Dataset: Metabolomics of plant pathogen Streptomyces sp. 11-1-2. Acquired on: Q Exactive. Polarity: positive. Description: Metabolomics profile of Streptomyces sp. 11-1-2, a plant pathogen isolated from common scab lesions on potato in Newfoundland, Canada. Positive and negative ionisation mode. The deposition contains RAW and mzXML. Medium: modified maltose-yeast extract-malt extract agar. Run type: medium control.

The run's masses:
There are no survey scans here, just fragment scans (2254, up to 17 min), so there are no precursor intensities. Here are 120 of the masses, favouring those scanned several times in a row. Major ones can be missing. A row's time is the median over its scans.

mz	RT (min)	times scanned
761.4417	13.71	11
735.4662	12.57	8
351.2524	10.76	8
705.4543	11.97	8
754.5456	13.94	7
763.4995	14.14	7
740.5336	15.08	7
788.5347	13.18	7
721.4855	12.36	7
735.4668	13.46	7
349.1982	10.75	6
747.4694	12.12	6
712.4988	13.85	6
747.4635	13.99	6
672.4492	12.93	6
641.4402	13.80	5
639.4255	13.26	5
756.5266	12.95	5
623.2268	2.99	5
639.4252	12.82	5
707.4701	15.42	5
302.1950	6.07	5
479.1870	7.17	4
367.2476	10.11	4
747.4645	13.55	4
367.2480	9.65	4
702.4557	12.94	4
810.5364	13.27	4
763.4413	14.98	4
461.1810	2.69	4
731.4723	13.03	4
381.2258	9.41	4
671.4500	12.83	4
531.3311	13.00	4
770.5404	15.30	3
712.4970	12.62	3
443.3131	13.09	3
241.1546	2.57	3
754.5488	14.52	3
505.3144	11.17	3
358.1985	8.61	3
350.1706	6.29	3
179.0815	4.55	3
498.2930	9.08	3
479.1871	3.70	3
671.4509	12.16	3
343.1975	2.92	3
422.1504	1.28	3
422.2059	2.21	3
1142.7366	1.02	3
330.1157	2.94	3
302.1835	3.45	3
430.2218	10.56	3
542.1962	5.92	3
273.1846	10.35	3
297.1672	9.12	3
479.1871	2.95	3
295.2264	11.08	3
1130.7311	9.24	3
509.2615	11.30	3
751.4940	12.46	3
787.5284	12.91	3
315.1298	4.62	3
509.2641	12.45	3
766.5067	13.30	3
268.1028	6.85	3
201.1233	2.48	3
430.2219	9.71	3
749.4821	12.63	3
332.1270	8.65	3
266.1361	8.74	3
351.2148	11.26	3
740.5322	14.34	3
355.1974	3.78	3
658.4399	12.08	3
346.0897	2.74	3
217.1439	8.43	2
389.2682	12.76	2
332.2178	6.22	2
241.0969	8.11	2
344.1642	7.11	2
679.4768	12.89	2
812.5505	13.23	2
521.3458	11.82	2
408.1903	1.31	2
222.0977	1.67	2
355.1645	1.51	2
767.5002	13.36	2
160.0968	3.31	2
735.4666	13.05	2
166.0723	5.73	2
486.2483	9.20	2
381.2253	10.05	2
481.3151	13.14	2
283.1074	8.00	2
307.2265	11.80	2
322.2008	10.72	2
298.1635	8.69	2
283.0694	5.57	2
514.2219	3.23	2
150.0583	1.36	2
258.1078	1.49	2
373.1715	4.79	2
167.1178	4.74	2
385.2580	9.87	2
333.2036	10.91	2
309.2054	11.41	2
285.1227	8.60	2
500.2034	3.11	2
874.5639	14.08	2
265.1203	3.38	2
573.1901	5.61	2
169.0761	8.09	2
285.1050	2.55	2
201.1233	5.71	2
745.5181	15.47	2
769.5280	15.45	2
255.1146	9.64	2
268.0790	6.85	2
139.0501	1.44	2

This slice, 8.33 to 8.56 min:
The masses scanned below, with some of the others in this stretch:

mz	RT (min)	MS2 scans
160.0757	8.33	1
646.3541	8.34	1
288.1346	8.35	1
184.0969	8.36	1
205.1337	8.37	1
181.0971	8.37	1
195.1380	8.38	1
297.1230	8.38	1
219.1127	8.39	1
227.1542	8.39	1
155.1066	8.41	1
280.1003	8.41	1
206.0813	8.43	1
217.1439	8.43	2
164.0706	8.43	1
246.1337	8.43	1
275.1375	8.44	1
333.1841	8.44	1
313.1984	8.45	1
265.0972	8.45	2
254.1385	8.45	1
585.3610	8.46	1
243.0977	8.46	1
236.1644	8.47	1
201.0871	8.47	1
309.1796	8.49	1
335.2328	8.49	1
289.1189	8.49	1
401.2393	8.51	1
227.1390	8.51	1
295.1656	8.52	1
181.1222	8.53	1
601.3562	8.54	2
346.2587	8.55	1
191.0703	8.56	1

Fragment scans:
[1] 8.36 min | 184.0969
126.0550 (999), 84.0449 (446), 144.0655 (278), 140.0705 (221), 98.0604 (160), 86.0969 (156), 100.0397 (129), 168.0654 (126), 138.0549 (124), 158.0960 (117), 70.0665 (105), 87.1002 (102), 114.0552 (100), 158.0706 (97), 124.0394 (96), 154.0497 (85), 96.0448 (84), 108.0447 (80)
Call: Tentative composition C9H14NO3+. This ion alone may not settle the call. (p = 0.86).
Assigned peaks:
- 84.0449: C4H6NO+
- 86.0969: C5H12N+ (loss of C4H2O3)
- 96.0448: C5H6NO+ (loss of C4H8O2)
- 98.0604: C5H8NO+ (loss of C4H6O2)
- 100.0397: C4H6NO2+ (loss of C5H8O)
- 108.0447: C6H6NO+ (loss of C3H8O2)
- 114.0552: C5H8NO2+ (loss of C4H6O)
- 124.0394: C6H6NO2+ (loss of C3H8O)
- 126.0550: C6H8NO2+ (loss of C3H6O)
- 138.0549: C7H8NO2+ (loss of C2H6O)
- 140.0705: C7H10NO2+ (loss of C2H4O)
- 144.0655: C6H10NO3+ (loss of C3H4)
- 154.0497: C7H8NO3+ (loss of C2H6)
- 168.0654: C8H10NO3+ (loss of CH4)

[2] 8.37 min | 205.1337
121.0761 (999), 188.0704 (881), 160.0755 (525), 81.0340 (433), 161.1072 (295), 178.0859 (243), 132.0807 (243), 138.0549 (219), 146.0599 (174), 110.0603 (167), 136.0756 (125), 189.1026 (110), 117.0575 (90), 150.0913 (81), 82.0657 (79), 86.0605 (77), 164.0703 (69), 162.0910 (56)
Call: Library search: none. No confident formula. Precursor loses C2H7N to 160.0755, C3H9N to 146.0599. Low-mass fragments fit 161.1072 C10H13N2+, 160.0755 C10H10NO+, 150.0913 C9H12NO+, 146.0599 C9H8NO+, 136.0756 C8H10NO+, 132.0807 C9H10N+, 121.0761 C7H9N2+, 110.0603 C6H8NO+, 86.0605 C4H8NO+, 82.0657 C5H8N+, 81.0340 C5H5O+.

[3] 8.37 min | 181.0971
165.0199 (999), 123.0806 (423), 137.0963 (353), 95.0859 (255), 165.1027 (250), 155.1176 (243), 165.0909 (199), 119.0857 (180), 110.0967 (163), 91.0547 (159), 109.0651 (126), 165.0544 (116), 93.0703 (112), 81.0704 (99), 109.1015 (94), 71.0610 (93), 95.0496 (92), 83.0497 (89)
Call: Tentative composition C9H13N2O2+.

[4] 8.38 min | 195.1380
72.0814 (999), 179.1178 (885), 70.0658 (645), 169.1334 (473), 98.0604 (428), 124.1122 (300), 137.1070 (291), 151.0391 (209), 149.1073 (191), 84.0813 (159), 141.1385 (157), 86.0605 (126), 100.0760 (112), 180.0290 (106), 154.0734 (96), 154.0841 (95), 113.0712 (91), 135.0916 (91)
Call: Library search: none. No confident formula. Low-mass fragments fit 149.1073 C9H13N2+, 141.1385 C8H17N2+, 137.1070 C8H13N2+, 135.0916 C8H11N2+, 124.1122 C8H14N+.

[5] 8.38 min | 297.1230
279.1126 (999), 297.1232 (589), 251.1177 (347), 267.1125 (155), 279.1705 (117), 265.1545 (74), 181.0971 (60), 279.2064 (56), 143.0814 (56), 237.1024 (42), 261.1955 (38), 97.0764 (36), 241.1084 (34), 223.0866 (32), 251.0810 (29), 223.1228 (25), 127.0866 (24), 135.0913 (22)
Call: Ion C17H17N2O3+, likely [M+H]+ of C17H16N2O3; structure open. (p = 0.82).
Assigned peaks:
- 143.0814: C6H11N2O2+
- 181.0971: C9H13N2O2+
- 237.1024: C15H13N2O+ (loss of C2H4O2)
- 251.1177: C16H15N2O+ (loss of CH2O2)
- 267.1125: C16H15N2O2+ (loss of CH2O)
- 279.1126: C17H15N2O2+ (loss of H2O)
- 297.1232: C17H17N2O3+ precursor

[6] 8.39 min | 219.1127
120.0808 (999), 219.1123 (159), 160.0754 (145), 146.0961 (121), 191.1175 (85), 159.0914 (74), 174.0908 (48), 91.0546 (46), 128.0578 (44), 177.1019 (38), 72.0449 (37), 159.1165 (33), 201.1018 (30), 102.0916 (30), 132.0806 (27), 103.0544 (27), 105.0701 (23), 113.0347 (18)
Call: Ion C12H15N2O2+, likely [M+H]+ of C12H14N2O2; structure open. (p = 0.87).
Assigned peaks:
- 91.0546: C7H7+
- 120.0808: C8H10N+ (loss of C4H5NO2)
- 146.0961: C10H12N+ (loss of C2H3NO2)
- 159.0914: C10H11N2+ (loss of C2H4O2)
- 160.0754: C10H10NO+ (loss of C2H5NO)
- 174.0908: C11H12NO+ (loss of CH3NO)
- 191.1175: C11H15N2O+ (loss of CO)
- 219.1123: C12H15N2O2+ precursor
Chance of each structure for C12H14N2O2 [M+H]+:
- Cyclo(L-Phe-Ala), CC1NC(=O)C(Cc2ccccc2)NC1=O, p=31%
- not listed, p=69%

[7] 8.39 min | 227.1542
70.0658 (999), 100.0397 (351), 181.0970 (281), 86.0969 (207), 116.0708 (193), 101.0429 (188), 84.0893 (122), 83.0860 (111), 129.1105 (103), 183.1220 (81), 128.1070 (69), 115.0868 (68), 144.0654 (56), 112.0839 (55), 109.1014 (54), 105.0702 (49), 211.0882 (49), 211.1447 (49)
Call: Ion formula C15H19N2+; adduct and structure open. (p = 0.91).
Assigned peaks:
- 70.0658: C4H8N+
- 83.0860: C6H11+
- 86.0969: C5H12N+
- 105.0702: C8H9+
- 109.1014: C8H13+

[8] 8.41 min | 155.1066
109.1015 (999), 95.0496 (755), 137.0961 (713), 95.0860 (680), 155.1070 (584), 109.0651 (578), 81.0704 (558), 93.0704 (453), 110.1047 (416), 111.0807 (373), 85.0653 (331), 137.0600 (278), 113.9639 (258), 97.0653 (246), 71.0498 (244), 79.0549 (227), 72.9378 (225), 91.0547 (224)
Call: Level 4: C9H15O2+.
Assigned peaks:
- 71.0498: C4H7O+ (loss of C5H8O)
- 79.0549: C6H7+ (loss of C3H8O2)
- 81.0704: C6H9+ (loss of C3H6O2)
- 85.0653: C5H9O+ (loss of C4H6O)
- 91.0547: C7H7+
- 93.0704: C7H9+ (loss of C2H6O2)
- 95.0496: C6H7O+ (loss of C3H8O)
- 95.0860: C7H11+ (loss of C2H4O2)
- 97.0653: C6H9O+ (loss of C3H6O)
- 109.0651: C7H9O+ (loss of C2H6O)
- 109.1015: C8H13+ (loss of CH2O2)
- 111.0807: C7H11O+ (loss of C2H4O)
- 137.0961: C9H13O+ (loss of H2O)
- 155.1070: C9H15O2+ precursor

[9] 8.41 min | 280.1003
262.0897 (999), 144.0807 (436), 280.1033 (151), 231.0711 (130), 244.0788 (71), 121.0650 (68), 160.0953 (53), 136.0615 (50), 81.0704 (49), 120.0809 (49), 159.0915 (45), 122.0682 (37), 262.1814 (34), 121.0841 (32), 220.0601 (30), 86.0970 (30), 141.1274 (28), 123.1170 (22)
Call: Tentative composition C14H18NO3S+. (p = 0.61).
Assigned peaks:
- 81.0704: C6H9+
- 120.0809: C8H10N+
- 121.0650: C8H9O+
- 144.0807: C10H10N+
- 231.0711: C13H13NOS+•
- 244.0788: C14H14NOS+ (loss of 2 H2O)
- 262.0897: C14H16NO2S+ (loss of H2O)
- 280.1033: C14H18NO3S+ precursor

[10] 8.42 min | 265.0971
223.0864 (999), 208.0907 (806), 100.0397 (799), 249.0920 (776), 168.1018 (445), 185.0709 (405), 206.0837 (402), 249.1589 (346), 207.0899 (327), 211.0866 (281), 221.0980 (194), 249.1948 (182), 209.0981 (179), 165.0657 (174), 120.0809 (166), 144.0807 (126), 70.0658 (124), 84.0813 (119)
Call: Tentative composition C16H13N2O2+.

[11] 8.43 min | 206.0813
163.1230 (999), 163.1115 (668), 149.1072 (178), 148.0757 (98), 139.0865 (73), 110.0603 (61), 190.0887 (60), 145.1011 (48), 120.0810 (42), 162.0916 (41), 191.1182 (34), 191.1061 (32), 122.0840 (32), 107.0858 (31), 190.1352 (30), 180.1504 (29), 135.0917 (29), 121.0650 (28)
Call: Tentative composition C11H12NO3+. This scan alone may not settle the call. Some main peaks are unassigned, so the spectrum may be mixed.

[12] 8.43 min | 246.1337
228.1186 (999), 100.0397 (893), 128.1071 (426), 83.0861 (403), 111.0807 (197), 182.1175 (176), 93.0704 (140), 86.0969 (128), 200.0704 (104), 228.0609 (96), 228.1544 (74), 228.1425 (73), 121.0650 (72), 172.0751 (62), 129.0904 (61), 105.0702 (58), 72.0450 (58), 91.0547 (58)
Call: Ion C11H20NO5+, likely [M+H]+ of C11H19NO5; structure open. (p = 0.96). Class: Fatty Acyls.
Assigned peaks:
- 72.0450: C3H6NO+
- 83.0861: C6H11+
- 86.0969: C5H12N+
- 91.0547: C7H7+
- 93.0704: C7H9+
- 100.0397: C4H6NO2+
- 105.0702: C8H9+
- 111.0807: C7H11O+
- 121.0650: C8H9O+
- 128.1071: C7H14NO+
- 129.0904: C7H13O2+
- 182.1175: C10H16NO2+ (loss of CH2O2 + H2O)
Chance of each structure for C11H19NO5 [M+H]+:
- O=C(O)CCCCCCNC(=O)CCC(=O)O (in silico), p=14%
- 6-(3-carboxypropanoylamino)-2-methylhexanoic acid, CC(CCCCNC(=O)CCC(=O)O)C(=O)O, p=5%
- not listed, p=81%

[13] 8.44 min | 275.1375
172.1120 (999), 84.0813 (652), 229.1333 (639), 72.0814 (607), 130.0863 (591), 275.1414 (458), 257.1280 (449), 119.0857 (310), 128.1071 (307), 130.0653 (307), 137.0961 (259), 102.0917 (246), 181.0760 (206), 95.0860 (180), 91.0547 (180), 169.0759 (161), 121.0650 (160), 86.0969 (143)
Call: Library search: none. No confident formula. Precursor loses H2O to 257.1280, CH2O2 to 229.1333. Low-mass fragments fit 172.1120 C12H14N+, 137.0961 C9H13O+, 130.0863 C6H12NO2+, 130.0653 C9H8N+, 128.1071 C7H14NO+, 121.0650 C8H9O+, 119.0857 C9H11+, 102.0917 C5H12NO+, 95.0860 C7H11+, 91.0547 C7H7+, 86.0969 C5H12N+, 84.0813 C5H10N+.

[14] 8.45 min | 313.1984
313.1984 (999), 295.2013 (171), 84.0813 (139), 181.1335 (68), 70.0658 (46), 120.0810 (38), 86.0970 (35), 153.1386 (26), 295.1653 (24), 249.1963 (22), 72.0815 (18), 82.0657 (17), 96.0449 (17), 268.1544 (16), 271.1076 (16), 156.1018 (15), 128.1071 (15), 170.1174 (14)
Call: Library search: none. No confident formula. Low-mass fragments fit 153.1386 C9H17N2+, 128.1071 C7H14NO+, 120.0810 C8H10N+, 96.0449 C5H6NO+, 86.0970 C5H12N+, 84.0813 C5H10N+, 82.0657 C5H8N+.

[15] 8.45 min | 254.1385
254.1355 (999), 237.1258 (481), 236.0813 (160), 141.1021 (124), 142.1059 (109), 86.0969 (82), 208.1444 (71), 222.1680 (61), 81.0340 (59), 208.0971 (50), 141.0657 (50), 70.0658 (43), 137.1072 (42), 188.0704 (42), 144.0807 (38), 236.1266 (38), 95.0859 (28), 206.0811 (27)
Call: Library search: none. No confident formula. Precursor loses C2H6O to 208.0971. Low-mass fragments fit 137.1072 C8H13N2+, 95.0859 C7H11+, 86.0969 C5H12N+, 81.0340 C5H5O+.

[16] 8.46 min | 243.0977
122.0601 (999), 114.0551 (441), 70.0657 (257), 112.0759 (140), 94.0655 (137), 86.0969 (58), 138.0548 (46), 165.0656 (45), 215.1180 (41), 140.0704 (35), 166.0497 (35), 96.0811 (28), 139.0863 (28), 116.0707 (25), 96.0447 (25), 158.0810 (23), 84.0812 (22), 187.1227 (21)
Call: Ion formula C10H15N2O5+; adduct and structure open. (p = 0.99).
Assigned peaks:
- 70.0657: C4H8N+
- 86.0969: C5H12N+
- 94.0655: C6H8N+
- 112.0759: C6H10NO+
- 114.0551: C5H8NO2+
- 122.0601: C7H8NO+
- 138.0548: C7H8NO2+
- 165.0656: C8H9N2O2+ (loss of C2H6O3)

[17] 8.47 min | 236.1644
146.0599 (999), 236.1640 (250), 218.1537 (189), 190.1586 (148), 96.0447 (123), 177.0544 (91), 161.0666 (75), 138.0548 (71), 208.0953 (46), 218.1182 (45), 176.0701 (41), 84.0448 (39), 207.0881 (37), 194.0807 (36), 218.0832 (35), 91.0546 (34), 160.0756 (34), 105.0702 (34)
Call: Ion formula C14H22NO2+; adduct and structure open.

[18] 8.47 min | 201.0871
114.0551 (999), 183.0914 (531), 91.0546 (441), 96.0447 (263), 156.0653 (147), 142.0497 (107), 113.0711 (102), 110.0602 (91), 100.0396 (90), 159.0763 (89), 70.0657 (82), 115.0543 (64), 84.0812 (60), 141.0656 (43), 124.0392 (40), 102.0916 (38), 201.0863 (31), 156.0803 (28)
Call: Ion formula C8H13N2O4+; adduct and structure open. (p = 0.99). Class: Carboxylic acids and derivatives.
Assigned peaks:
- 70.0657: C4H8N+
- 84.0812: C5H10N+
- 91.0546: C7H7+
- 96.0447: C5H6NO+
- 100.0396: C4H6NO2+
- 110.0602: C6H8NO+ (loss of C2H5NO3)
- 113.0711: C5H9N2O+ (loss of C3H4O3)
- 114.0551: C5H8NO2+ (loss of C3H5NO2)
- 124.0392: C6H6NO2+ (loss of C2H7NO2)
- 141.0656: C6H9N2O2+ (loss of C2H4O2)
- 142.0497: C6H8NO3+ (loss of C2H5NO)
- 156.0653: C7H10NO3+ (loss of CH3NO)
- 159.0763: C6H11N2O3+ (loss of C2H2O)
- 201.0863: C8H13N2O4+ precursor

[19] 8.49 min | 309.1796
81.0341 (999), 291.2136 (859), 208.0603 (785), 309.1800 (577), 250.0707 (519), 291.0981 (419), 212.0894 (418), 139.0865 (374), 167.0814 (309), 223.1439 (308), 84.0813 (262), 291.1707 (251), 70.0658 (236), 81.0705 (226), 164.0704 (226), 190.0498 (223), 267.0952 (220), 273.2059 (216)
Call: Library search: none. No confident formula. Precursor loses H2O to 291.1707. Low-mass fragments fit 167.0814 C8H11N2O2+, 139.0865 C7H11N2O+, 84.0813 C5H10N+, 81.0705 C6H9+, 81.0341 C5H5O+.

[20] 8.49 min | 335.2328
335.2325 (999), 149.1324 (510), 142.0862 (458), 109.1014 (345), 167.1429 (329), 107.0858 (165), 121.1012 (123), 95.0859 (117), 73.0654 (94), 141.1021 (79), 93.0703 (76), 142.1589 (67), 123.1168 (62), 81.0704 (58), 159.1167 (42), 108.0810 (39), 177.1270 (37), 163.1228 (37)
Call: Ion C19H31N2O3+, likely [M+H]+ of C19H30N2O3; structure open. (p = 0.79).
Assigned peaks:
- 73.0654: C4H9O+
- 81.0704: C6H9+
- 93.0703: C7H9+
- 95.0859: C7H11+
- 107.0858: C8H11+
- 108.0810: C7H10N+
- 109.1014: C8H13+
- 121.1012: C9H13+
- 123.1168: C9H15+
- 141.1021: C7H13N2O+
- 142.0862: C7H12NO2+
- 142.1589: C9H20N+
- 149.1324: C11H17+
- 159.1167: C12H15+
- 163.1228: C10H15N2+
- 167.1429: C11H19O+
- 177.1270: C12H17O+
- 335.2325: C19H31N2O3+ precursor

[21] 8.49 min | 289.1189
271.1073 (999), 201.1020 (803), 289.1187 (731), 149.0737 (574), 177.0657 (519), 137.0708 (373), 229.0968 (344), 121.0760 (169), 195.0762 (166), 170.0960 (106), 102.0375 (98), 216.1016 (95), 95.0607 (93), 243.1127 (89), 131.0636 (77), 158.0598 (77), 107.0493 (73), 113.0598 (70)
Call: Ion C15H17N2O4+, likely [M+H]+ of C15H16N2O4; structure open. (p = 0.92).
Assigned peaks:
- 95.0607: C5H7N2+
- 107.0493: C7H7O+
- 113.0598: C6H9O2+
- 121.0760: C7H9N2+
- 137.0708: C7H9N2O+
- 158.0598: C10H8NO+
- 170.0960: C12H12N+
- 177.0657: C9H9N2O2+
- 195.0762: C9H11N2O3+ (loss of C6H6O)
- 201.1020: C12H13N2O+ (loss of C3H4O3)
- 216.1016: C13H14NO2+ (loss of C2H3NO2)
- 229.0968: C13H13N2O2+ (loss of C2H4O2)
- 243.1127: C14H15N2O2+ (loss of CH2O2)
- 271.1073: C15H15N2O3+ (loss of H2O)
- 289.1187: C15H17N2O4+ precursor

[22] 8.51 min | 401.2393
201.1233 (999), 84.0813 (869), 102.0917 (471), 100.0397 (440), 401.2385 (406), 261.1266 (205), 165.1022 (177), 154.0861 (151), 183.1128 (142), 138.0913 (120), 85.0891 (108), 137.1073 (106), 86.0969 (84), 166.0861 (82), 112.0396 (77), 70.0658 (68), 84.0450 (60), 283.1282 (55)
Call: C18H32N4O6, seen as [M+H]+. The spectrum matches Bisucaberin, O=C1CCC(=O)N(O)CCCCCNC(=O)CCC(=O)N(O)CCCCCN1 (MSI level 2).
Assigned peaks:
- 70.0658: C4H8N+
- 84.0450: C4H6NO+
- 84.0813: C5H10N+
- 86.0969: C5H12N+
- 100.0397: C4H6NO2+
- 102.0917: C5H12NO+
- 112.0396: C5H6NO2+
- 137.1073: C8H13N2+
- 138.0913: C8H12NO+
- 154.0861: C8H12NO2+
- 165.1022: C9H13N2O+
- 166.0861: C9H12NO2+
- 183.1128: C9H15N2O2+
- 201.1233: C9H17N2O3+
- 283.1282: C13H19N2O5+
- 401.2385: C18H33N4O6+ precursor

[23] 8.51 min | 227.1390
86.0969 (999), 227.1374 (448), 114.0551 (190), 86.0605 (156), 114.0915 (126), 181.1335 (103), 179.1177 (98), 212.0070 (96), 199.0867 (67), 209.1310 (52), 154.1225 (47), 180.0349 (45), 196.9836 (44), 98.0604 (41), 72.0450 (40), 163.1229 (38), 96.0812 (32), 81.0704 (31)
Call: Ion C11H19N2O3+, likely [M+H]+ of C11H18N2O3; structure open. (p = 0.95). Class: Carboxylic acids and derivatives.
Assigned peaks:
- 72.0450: C3H6NO+
- 86.0605: C4H8NO+
- 86.0969: C5H12N+
- 98.0604: C5H8NO+
- 114.0551: C5H8NO2+
- 114.0915: C6H12NO+
- 154.1225: C9H16NO+ (loss of C2H3NO2)
- 179.1177: C10H15N2O+ (loss of CH4O2)
- 181.1335: C10H17N2O+ (loss of CH2O2)
- 227.1374: C11H19N2O3+ precursor
Chance of each structure for C11H18N2O3 [M+H]+:
- CC(C)CC1NC(=O)C2C(O)CCN2C1=O, p=7%
- cyclo(L-Leu-L-4-Hyp), CC(C)CC1NC(=O)C2CC(O)CN2C1=O, p=6%
- CC(C)CC1N=C(O)C2CCC(O)N2C1=O, p=4%
- not listed, p=83%

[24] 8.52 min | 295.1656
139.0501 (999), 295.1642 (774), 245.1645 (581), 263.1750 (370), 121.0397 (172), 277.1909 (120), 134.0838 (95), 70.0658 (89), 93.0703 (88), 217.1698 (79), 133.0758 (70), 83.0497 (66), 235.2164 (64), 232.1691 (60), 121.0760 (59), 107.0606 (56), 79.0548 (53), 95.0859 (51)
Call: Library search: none. Ranked ion formulas (unconfirmed): C15H23N2O4+ 0.71. If right, neutral C15H22N2O4, [M+H]+. Assuming C15H23N2O4+: assigned ions: 217.1698 C14H21N2+, 139.0501 C6H7N2O2+, 133.0758 C8H9N2+, 121.0760 C7H9N2+, 121.0397 C6H5N2O+, 107.0606 C6H7N2+, 95.0859 C7H11+, 93.0703 C7H9+, 83.0497 C5H7O+, 79.0548 C6H7+, 70.0658 C4H8N+.

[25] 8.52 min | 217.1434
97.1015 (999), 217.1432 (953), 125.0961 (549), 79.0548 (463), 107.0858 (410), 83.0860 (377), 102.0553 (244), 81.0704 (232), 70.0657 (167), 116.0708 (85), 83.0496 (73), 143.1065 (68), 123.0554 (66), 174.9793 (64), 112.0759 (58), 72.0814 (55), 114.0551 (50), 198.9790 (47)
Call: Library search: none. No confident formula. Low-mass fragments fit 143.1065 C8H15O2+, 125.0961 C8H13O+, 97.1015 C7H13+, 83.0860 C6H11+, 83.0496 C5H7O+, 81.0704 C6H9+.

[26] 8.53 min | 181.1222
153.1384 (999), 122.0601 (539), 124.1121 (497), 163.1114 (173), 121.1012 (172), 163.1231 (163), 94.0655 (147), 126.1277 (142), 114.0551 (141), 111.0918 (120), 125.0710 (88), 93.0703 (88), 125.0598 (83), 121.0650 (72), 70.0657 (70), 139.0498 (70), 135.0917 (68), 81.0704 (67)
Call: Ion C11H17O2+, likely [M+H]+ of C11H16O2; structure open. Some main peaks are unassigned, so the spectrum may be mixed.

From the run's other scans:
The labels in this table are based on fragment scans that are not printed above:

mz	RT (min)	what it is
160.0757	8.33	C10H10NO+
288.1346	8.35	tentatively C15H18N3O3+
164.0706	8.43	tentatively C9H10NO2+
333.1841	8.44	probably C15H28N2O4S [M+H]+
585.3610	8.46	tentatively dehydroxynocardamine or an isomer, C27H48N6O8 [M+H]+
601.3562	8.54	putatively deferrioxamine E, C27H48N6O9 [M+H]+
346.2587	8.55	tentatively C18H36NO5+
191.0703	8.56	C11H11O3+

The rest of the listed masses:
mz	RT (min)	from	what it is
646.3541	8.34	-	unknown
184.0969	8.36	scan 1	tentatively C9H14NO3+
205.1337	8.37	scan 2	unknown
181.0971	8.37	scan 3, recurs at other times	tentatively C9H13N2O2+ (perhaps background, or a peak's tail)
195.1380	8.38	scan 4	unknown
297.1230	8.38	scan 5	probably C17H16N2O3 [M+H]+
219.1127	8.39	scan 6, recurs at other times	probably C12H14N2O2 [M+H]+ (perhaps background, or a peak's tail)
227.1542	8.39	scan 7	C15H19N2+
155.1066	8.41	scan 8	C9H15O2+
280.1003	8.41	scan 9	tentatively C14H18NO3S+
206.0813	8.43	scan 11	tentatively C11H12NO3+ (the spectrum may be mixed)
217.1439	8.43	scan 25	unknown
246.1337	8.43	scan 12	probably C11H19NO5 [M+H]+
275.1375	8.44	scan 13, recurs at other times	unknown (perhaps background, or a peak's tail)
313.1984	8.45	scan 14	unknown
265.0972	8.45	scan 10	tentatively C16H13N2O2+
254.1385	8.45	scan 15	unknown
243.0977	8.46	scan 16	C10H15N2O5+
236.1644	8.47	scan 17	probably C14H22NO2+
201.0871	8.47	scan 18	C8H13N2O4+
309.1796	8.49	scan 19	unknown
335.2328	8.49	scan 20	probably C19H30N2O3 [M+H]+
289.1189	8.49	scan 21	probably C15H16N2O4 [M+H]+
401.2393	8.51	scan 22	putatively Bisucaberin, C18H32N4O6 [M+H]+
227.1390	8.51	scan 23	probably C11H18N2O3 [M+H]+
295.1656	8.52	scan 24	unknown
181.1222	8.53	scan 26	probably C11H16O2 [M+H]+ (the spectrum may be mixed)